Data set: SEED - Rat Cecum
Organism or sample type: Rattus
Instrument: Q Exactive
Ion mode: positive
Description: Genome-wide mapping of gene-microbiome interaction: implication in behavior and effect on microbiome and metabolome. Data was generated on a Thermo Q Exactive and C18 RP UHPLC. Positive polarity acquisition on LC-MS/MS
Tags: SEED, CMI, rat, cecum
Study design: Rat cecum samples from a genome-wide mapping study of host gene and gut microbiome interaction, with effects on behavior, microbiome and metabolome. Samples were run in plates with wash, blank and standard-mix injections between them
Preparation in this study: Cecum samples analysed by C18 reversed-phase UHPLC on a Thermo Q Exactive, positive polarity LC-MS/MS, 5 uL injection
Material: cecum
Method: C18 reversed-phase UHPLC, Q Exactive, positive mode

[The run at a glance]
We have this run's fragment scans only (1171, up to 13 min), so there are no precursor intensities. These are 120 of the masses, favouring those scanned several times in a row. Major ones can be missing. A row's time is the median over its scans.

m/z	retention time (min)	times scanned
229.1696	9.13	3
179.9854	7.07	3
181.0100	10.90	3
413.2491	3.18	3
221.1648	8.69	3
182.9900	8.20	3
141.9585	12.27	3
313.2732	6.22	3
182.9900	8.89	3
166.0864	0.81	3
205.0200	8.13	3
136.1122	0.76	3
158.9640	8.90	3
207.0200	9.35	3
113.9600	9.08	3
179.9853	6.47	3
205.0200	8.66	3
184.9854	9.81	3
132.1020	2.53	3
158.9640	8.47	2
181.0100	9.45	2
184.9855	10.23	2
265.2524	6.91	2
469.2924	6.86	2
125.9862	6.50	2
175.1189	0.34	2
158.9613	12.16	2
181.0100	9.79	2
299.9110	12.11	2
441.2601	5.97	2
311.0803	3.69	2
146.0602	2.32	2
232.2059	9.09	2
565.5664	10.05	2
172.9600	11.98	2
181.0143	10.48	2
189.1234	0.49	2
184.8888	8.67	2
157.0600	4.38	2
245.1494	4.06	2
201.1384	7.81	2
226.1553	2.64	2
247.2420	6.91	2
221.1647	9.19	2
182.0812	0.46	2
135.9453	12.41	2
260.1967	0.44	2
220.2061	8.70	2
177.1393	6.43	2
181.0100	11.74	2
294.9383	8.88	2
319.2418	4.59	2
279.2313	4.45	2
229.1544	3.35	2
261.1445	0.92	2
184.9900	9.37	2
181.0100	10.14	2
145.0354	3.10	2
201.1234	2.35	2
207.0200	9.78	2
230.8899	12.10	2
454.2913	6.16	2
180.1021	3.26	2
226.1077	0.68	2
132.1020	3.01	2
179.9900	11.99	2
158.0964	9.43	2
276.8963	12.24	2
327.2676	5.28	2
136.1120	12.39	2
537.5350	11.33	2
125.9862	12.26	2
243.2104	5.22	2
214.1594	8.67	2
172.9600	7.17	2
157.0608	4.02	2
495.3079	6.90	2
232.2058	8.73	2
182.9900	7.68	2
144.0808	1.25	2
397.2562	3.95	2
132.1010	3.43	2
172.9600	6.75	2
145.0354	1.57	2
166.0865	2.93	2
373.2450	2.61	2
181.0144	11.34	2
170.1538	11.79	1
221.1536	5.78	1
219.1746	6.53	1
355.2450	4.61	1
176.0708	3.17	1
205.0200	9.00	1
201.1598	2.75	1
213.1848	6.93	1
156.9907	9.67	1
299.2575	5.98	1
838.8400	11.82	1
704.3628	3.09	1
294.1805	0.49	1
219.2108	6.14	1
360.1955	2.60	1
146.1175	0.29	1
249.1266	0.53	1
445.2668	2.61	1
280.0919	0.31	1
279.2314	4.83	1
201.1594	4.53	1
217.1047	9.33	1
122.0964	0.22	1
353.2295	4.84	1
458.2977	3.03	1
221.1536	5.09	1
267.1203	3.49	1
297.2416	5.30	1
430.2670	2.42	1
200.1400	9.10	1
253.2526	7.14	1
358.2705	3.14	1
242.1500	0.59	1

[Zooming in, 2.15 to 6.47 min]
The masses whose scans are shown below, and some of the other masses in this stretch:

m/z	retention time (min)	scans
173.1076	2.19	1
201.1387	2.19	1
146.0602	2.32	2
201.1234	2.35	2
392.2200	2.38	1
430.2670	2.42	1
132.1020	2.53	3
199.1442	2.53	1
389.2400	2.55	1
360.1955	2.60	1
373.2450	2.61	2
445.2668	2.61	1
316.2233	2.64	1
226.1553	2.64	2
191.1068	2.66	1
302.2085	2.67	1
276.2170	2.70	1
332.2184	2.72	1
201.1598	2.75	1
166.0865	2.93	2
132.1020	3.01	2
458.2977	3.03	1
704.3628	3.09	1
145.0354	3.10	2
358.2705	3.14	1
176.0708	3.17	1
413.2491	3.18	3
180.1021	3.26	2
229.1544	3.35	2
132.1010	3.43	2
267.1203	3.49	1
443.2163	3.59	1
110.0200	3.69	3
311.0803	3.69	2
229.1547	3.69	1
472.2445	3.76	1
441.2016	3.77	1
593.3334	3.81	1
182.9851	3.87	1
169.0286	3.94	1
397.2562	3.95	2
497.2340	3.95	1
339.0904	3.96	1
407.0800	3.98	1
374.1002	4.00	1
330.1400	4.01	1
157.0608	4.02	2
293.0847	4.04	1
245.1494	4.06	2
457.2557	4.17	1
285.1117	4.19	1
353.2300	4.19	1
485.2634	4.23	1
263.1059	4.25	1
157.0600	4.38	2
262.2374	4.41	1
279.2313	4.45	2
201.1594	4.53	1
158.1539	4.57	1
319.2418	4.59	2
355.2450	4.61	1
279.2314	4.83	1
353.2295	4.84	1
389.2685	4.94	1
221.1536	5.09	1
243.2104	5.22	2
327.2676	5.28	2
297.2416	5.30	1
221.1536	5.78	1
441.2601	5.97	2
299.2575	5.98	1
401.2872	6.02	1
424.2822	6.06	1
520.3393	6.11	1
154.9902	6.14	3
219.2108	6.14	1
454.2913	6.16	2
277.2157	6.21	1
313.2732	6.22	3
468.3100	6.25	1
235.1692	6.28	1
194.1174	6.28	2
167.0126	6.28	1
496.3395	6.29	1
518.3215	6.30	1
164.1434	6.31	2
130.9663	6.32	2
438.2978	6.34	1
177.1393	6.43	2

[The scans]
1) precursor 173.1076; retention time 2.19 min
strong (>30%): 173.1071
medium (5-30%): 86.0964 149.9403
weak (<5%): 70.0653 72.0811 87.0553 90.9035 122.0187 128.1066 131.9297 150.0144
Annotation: Likely inorganic or metal-containing ion. A better scan would help confirm this.

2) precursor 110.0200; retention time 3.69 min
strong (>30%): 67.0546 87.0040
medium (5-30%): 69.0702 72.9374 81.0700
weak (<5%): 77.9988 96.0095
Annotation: Likely inorganic or metal-containing ion. A better scan would help confirm this.

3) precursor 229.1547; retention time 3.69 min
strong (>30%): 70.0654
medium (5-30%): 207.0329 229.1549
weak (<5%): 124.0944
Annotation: C11H21N2O3+; most likely C11H20N2O3 as [M+H]+. No structure assigned. Class: Carboxylic acids and derivatives.
Peak formulas, by exact mass:
  70.0654 C4H8N+
  229.1549 C11H21N2O3+ (precursor)
Possible structures for C11H20N2O3 [M+H]+ (probability):
  Pro-ile, CCC(C)C(NC(=O)C1CCCN1)C(=O)O 0.23
  other 0.77

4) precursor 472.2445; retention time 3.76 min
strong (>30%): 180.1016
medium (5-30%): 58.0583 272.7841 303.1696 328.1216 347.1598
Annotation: Tentative formulas, best first: C25H34N3O6+ 0.12.

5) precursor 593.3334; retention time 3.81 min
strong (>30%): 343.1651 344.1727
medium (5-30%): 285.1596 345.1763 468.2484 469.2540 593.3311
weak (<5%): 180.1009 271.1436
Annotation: C33H45N4O6+; most likely C33H44N4O6 as [M+H]+. No structure assigned. Class: Tetrapyrroles and derivatives.
Peak formulas, by exact mass:
  285.1596 C17H21N2O2+
  343.1651 C19H23N2O4+
  344.1727 C19H24N2O4+•
  468.2484 C26H34N3O5+
  593.3311 C33H45N4O6+ (precursor)
Possible structures for C33H44N4O6 [M+H]+ (probability):
  CCC1=C(C)C(Cc2[nH]c(C=C3N=C(CC4NC(=O)C(C)C4CC)C(C)=C3CCC(=O)O)c(CCC(=O)O)c2C)NC1=O (in silico) 0.16
  other 0.84

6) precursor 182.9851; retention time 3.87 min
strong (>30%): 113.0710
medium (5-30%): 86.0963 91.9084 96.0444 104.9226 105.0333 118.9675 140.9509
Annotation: Likely inorganic or metal-containing ion. A better scan would help confirm this.

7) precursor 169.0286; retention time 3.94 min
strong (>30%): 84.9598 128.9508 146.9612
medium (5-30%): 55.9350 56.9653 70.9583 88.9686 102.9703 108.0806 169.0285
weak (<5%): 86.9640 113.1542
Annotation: Likely inorganic or metal-containing ion.

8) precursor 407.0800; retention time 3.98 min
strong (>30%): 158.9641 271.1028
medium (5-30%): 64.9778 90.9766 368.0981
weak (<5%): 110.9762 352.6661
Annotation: Likely inorganic or metal-containing ion.

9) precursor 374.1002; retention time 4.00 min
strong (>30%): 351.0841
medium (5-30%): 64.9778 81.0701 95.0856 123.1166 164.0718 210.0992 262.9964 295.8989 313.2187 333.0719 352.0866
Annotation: Small ions: 123.1166 C9H15+, 95.0856 C7H11+, 81.0701 C6H9+.

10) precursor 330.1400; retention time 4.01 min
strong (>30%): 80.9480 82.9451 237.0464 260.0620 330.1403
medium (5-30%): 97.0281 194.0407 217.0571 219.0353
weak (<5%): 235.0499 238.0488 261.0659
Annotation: Best ion formula, uncertain: C12H20N5O6+. Another ion of the same compound would help confirm this. Much of the strong signal is not assigned to this ion.

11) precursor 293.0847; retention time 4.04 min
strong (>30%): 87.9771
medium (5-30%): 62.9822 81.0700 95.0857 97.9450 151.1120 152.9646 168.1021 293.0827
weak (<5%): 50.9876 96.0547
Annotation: Small ions: 151.1120 C10H15O+, 95.0857 C7H11+, 81.0700 C6H9+.

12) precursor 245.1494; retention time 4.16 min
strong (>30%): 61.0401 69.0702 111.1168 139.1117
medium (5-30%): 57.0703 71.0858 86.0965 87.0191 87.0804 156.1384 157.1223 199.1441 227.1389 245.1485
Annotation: [M+H]+ of C11H20N2O4; best candidate, uncertain: 2-(carbamoylcarbamoyl)-2-ethyl-3-methylhexanoic acid, CCCC(C)C(CC)(C(=O)O)C(=O)NC(N)=O. Class: Carboxylic acids and derivatives.
Peak formulas, by exact mass:
  57.0703 C4H9+
  69.0702 C5H9+
  71.0858 C5H11+
  86.0965 C5H12N+
  87.0191 C2H3N2O2+
  87.0804 C5H11O+
  111.1168 C8H15+
  139.1117 C9H15O+
  156.1384 C9H18NO+
  157.1223 C9H17O2+
  199.1441 C10H19N2O2+
  227.1389 C11H19N2O3+
  245.1485 C11H21N2O4+ (precursor)
Possible structures for C11H20N2O4 [M+H]+ (probability):
  2-(carbamoylcarbamoyl)-2-ethyl-3-methylhexanoic acid, CCCC(C)C(CC)(C(=O)O)C(=O)NC(N)=O 0.67
  other 0.33

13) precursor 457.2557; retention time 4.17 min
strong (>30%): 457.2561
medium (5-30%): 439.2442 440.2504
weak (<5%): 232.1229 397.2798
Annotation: C25H38NaO6+; most likely C25H38O6 as [M+Na]+. No structure assigned.
Peak formulas, by exact mass:
  439.2442 C25H36NaO5+
  457.2561 C25H38NaO6+ (precursor)

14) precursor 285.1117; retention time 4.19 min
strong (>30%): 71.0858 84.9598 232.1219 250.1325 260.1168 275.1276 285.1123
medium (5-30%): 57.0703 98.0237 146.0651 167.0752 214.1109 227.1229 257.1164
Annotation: Likely calcium adduct ion: CaC11H21N2O4+.

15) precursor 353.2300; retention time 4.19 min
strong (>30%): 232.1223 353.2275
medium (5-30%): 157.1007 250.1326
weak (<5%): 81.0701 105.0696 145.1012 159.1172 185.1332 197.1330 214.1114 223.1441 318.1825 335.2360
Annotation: Small ions: 159.1172 C12H15+, 157.1007 C12H13+, 145.1012 C11H13+, 105.0696 C8H9+, 81.0701 C6H9+.

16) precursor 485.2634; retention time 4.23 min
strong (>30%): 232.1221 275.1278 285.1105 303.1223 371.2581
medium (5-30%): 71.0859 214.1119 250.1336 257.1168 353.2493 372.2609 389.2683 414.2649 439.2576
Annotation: Losses from the precursor: CH2O2 to 439.2576. Small ions: 71.0859 C5H11+.

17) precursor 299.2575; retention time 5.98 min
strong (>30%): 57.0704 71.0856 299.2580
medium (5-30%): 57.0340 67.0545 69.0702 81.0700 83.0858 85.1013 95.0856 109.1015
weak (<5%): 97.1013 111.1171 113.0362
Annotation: Composition C18H35O3+; not identified further. Class: Glycerolipids.
Peak formulas, by exact mass:
  57.0340 C3H5O+
  57.0704 C4H9+
  67.0545 C5H7+
  69.0702 C5H9+
  71.0856 C5H11+
  81.0700 C6H9+
  83.0858 C6H11+
  85.1013 C6H13+
  95.0856 C7H11+
  97.1013 C7H13+
  109.1015 C8H13+
  111.1171 C8H15+
  299.2580 C18H35O3+ (precursor)

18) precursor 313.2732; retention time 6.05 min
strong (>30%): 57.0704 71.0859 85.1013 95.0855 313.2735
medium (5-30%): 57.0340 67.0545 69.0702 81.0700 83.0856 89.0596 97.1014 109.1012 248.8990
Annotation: Composition C19H37O3+; not identified further. Class: Glycerolipids. May be an in-source fragment.
Peak formulas, by exact mass:
  57.0340 C3H5O+
  57.0704 C4H9+
  67.0545 C5H7+
  69.0702 C5H9+
  71.0859 C5H11+
  81.0700 C6H9+
  83.0856 C6H11+
  85.1013 C6H13+
  95.0855 C7H11+
  97.1014 C7H13+
  109.1012 C8H13+
  313.2735 C19H37O3+ (precursor)

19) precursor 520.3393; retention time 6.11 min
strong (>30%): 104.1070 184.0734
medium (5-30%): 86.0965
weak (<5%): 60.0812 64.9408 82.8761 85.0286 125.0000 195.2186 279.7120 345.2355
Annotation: [M+H]+ of LPC 18:2, C26H50NO7P (rule-based lipid annotation).
Peak formulas, by exact mass:
  60.0812 C3H10N+
  86.0965 C5H12N+
  104.1070 C5H14NO+
  184.0734 C5H15NO4P+

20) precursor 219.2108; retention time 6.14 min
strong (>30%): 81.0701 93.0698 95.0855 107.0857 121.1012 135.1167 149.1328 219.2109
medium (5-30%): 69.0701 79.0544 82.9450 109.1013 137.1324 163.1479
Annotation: Composition C16H27+; not identified further.
Peak formulas, by exact mass:
  69.0701 C5H9+
  79.0544 C6H7+
  81.0701 C6H9+
  93.0698 C7H9+
  95.0855 C7H11+
  107.0857 C8H11+
  109.1013 C8H13+
  121.1012 C9H13+
  135.1167 C10H15+
  137.1324 C10H17+
  149.1328 C11H17+
  163.1479 C12H19+
  219.2109 C16H27+ (precursor)

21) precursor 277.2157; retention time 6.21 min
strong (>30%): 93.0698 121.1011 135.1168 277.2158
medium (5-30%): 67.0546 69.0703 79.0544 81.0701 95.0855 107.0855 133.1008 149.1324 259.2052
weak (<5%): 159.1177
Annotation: Composition C18H29O2+; not identified further. Class: Fatty Acyls.
Peak formulas, by exact mass:
  67.0546 C5H7+
  69.0703 C5H9+
  79.0544 C6H7+
  81.0701 C6H9+
  93.0698 C7H9+
  95.0855 C7H11+
  107.0855 C8H11+
  121.1011 C9H13+
  133.1008 C10H13+
  135.1168 C10H15+
  149.1324 C11H17+
  159.1177 C12H15+
  259.2052 C18H27O+
  277.2158 C18H29O2+ (precursor)

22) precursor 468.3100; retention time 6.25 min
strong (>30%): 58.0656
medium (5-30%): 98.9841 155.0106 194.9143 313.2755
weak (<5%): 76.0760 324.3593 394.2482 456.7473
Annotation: Composition C22H47NO7P+; not identified further. Class: Glycerophospholipids.
Peak formulas, by exact mass:
  58.0656 C3H8N+
  76.0760 C3H10NO+
  98.9841 H4O4P+
  155.0106 C3H8O5P+

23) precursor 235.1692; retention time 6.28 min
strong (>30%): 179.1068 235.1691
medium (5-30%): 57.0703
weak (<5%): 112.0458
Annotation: Composition C15H23O2+; not identified further. May be an in-source fragment.
Peak formulas, by exact mass:
  57.0703 C4H9+
  179.1068 C11H15O2+
  235.1691 C15H23O2+ (precursor)

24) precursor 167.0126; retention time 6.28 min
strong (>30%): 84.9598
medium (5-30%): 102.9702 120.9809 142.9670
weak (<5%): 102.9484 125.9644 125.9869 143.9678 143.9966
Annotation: Likely inorganic or metal-containing ion.

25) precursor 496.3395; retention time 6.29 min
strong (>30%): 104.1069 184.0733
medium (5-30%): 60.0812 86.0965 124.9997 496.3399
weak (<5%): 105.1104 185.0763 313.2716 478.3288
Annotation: lysophosphatidylcholine; LPC 16:0; C24H50NO7P; [M+H]+.
Peak formulas, by exact mass:
  60.0812 C3H10N+
  86.0965 C5H12N+
  104.1069 C5H14NO+
  124.9997 C2H6O4P+
  184.0733 C5H15NO4P+
  478.3288 C24H49NO6P+
  496.3399 C24H51NO7P+ (precursor)

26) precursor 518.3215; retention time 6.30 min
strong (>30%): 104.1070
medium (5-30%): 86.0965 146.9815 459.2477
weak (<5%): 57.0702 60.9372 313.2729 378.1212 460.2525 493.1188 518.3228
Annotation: Appears at about the same time as scan 25, and together they fit one molecule, C24H50NO7P, as [M+H]+ there and [M+Na]+ here. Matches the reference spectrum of LPC 16:0: C24H50NO7P, ion [M+Na]+. The spectrum gives chain length, not branching or attachment site. (lysophosphatidylcholine).
Peak formulas, by exact mass:
  57.0702 C4H9+
  86.0965 C5H12N+
  104.1070 C5H14NO+
  146.9815 C2H5NaO4P+
  313.2729 C19H37O3+
  459.2477 C21H41NaO7P+
  518.3228 C24H50NNaO7P+ (precursor)

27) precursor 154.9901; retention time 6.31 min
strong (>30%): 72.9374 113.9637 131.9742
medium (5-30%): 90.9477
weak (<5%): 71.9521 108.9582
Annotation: Likely inorganic or metal-containing ion.

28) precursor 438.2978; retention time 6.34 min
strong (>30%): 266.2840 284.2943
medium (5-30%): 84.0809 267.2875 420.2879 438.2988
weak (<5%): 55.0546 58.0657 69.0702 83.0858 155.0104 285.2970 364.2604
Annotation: C21H44NO6P, seen as [M+H]+: LPE O-16:1. Compound class: ether lysophosphatidylethanolamine.
Peak formulas, by exact mass:
  83.0858 C6H11+
  84.0809 C5H10N+
  155.0104 C3H8O5P+
  266.2840 C18H36N+
  284.2943 C18H38NO+
  364.2604 C18H39NO4P+
  420.2879 C21H43NO5P+
  438.2988 C21H45NO6P+ (precursor)

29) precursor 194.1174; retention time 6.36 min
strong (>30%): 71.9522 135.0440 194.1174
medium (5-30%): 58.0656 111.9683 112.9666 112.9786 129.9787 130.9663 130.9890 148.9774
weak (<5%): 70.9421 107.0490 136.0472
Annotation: C11H16NO2+; most likely C11H16NO2 as [M]+. No structure assigned.
Peak formulas, by exact mass:
  58.0656 C3H8N+
  135.0440 C8H7O2+
  194.1174 C11H16NO2+ (precursor)
Possible structures for C11H16NO2 [M]+ (probability):
  (4-carboxyphenyl)methyl-trimethylazanium, C[N+](C)(C)Cc1ccc(C(=O)O)cc1 0.48
  (3-carboxyphenyl)methyl-trimethylazanium, C[N+](C)(C)Cc1cccc(C(=O)O)c1 0.03
  other 0.49

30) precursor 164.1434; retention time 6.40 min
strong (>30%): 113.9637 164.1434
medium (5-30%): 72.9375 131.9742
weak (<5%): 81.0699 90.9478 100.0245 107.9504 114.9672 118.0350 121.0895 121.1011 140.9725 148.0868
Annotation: Likely inorganic or metal-containing ion. A better scan would help confirm this.

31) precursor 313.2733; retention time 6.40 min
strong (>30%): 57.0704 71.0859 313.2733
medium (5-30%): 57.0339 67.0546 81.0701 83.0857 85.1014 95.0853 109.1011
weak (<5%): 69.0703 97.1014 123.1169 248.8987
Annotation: Likely the lipid MG 16:0 (C19H38O4, [M+H-H2O]+).
Peak formulas, by exact mass:
  57.0339 C3H5O+
  57.0704 C4H9+
  67.0546 C5H7+
  69.0703 C5H9+
  71.0859 C5H11+
  81.0701 C6H9+
  83.0857 C6H11+
  85.1014 C6H13+
  95.0853 C7H11+
  97.1014 C7H13+
  109.1011 C8H13+
  123.1169 C9H15+
  313.2733 C19H37O3+ (precursor)

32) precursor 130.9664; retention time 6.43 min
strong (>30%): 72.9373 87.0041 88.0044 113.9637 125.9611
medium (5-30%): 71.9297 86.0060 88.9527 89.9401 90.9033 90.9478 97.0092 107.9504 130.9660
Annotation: Likely inorganic or metal-containing ion.

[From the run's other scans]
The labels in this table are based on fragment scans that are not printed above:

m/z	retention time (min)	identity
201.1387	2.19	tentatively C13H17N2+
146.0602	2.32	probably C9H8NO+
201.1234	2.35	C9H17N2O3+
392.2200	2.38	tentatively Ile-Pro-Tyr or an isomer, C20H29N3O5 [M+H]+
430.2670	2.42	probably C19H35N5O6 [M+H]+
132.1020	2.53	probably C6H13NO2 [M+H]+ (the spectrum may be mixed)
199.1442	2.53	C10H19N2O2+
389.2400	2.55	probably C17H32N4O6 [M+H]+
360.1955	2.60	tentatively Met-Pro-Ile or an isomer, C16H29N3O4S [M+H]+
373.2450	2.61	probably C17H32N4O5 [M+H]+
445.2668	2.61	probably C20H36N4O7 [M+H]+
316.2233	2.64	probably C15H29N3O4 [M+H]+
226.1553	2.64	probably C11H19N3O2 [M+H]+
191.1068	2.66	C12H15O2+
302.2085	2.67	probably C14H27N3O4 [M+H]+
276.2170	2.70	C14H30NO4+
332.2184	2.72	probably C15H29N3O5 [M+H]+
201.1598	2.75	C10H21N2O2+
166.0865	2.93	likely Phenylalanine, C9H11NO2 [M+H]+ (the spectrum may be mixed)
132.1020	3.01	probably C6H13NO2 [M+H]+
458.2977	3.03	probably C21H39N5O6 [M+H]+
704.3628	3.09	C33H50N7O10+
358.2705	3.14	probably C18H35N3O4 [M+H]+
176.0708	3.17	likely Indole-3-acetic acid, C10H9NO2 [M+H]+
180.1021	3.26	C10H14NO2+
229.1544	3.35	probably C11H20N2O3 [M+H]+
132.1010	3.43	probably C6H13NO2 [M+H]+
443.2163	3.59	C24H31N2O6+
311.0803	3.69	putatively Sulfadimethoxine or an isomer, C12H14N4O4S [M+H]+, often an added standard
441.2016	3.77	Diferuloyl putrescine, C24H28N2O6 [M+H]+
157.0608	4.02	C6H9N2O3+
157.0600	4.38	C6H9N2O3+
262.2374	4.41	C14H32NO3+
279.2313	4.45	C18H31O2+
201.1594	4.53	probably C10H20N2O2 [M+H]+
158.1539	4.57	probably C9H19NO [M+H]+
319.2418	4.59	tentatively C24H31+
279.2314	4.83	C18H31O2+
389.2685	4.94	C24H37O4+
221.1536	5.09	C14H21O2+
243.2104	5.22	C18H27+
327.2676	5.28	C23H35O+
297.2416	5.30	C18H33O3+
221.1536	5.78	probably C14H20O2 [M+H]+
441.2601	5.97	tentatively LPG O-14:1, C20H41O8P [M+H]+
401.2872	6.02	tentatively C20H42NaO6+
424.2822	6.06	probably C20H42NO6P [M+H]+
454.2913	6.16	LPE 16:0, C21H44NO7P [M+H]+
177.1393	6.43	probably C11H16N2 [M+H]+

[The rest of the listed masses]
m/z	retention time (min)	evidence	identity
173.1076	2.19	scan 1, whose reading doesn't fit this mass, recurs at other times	unlabelled (perhaps background, or a peak's tail)
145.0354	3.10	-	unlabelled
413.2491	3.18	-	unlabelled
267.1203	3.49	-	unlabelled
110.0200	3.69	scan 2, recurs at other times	probably an inorganic or metal-containing ion (perhaps background, or a peak's tail)
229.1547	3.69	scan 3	probably C11H20N2O3 [M+H]+
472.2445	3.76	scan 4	unlabelled
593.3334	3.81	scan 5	probably C33H44N4O6 [M+H]+
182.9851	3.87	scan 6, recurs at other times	probably an inorganic or metal-containing ion (perhaps background, or a peak's tail)
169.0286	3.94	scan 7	probably an inorganic or metal-containing ion
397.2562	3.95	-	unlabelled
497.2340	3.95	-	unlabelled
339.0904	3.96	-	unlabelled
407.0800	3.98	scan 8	probably an inorganic or metal-containing ion
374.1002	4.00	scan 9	unlabelled
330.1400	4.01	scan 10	tentatively C12H20N5O6+ (the spectrum may be mixed)
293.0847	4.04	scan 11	unlabelled
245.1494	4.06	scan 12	tentatively 2-(carbamoylcarbamoyl)-2-ethyl-3-methylhexanoic acid, C11H20N2O4 [M+H]+
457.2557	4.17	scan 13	probably C25H38O6 [M+Na]+
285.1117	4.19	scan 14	probably a calcium adduct ion
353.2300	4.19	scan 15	unlabelled
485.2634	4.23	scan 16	unlabelled
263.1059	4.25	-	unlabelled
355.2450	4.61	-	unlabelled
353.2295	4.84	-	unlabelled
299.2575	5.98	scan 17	C18H35O3+
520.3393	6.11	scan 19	LPC 18:2, C26H50NO7P [M+H]+
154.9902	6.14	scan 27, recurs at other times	probably an inorganic or metal-containing ion (perhaps background, or a peak's tail)
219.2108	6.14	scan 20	C16H27+
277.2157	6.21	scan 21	C18H29O2+
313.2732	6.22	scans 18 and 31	likely MG 16:0, C19H38O4 [M+H-H2O]+
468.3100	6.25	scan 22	C22H47NO7P+
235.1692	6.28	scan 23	C15H23O2+
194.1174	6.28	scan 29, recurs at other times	probably C11H16NO2 [M]+ (perhaps background, or a peak's tail)
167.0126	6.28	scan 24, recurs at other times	probably an inorganic or metal-containing ion (perhaps background, or a peak's tail)
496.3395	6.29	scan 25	LPC 16:0, C24H50NO7P [M+H]+
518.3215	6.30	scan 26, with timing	probably [M+Na]+ of the molecule that gives 496.3395 (LPC 16:0)
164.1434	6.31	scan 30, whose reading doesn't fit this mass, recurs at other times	unlabelled (perhaps background, or a peak's tail)
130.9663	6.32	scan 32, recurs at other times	probably an inorganic or metal-containing ion (perhaps background, or a peak's tail)
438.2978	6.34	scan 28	putatively LPE O-16:1, C21H44NO6P [M+H]+

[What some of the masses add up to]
- At 6.29 min, 2 masses probably come from one molecule, LPC 16:0 (C24H50NO7P): 496.3395 [M+H]+ and 518.3215 [M+Na]+.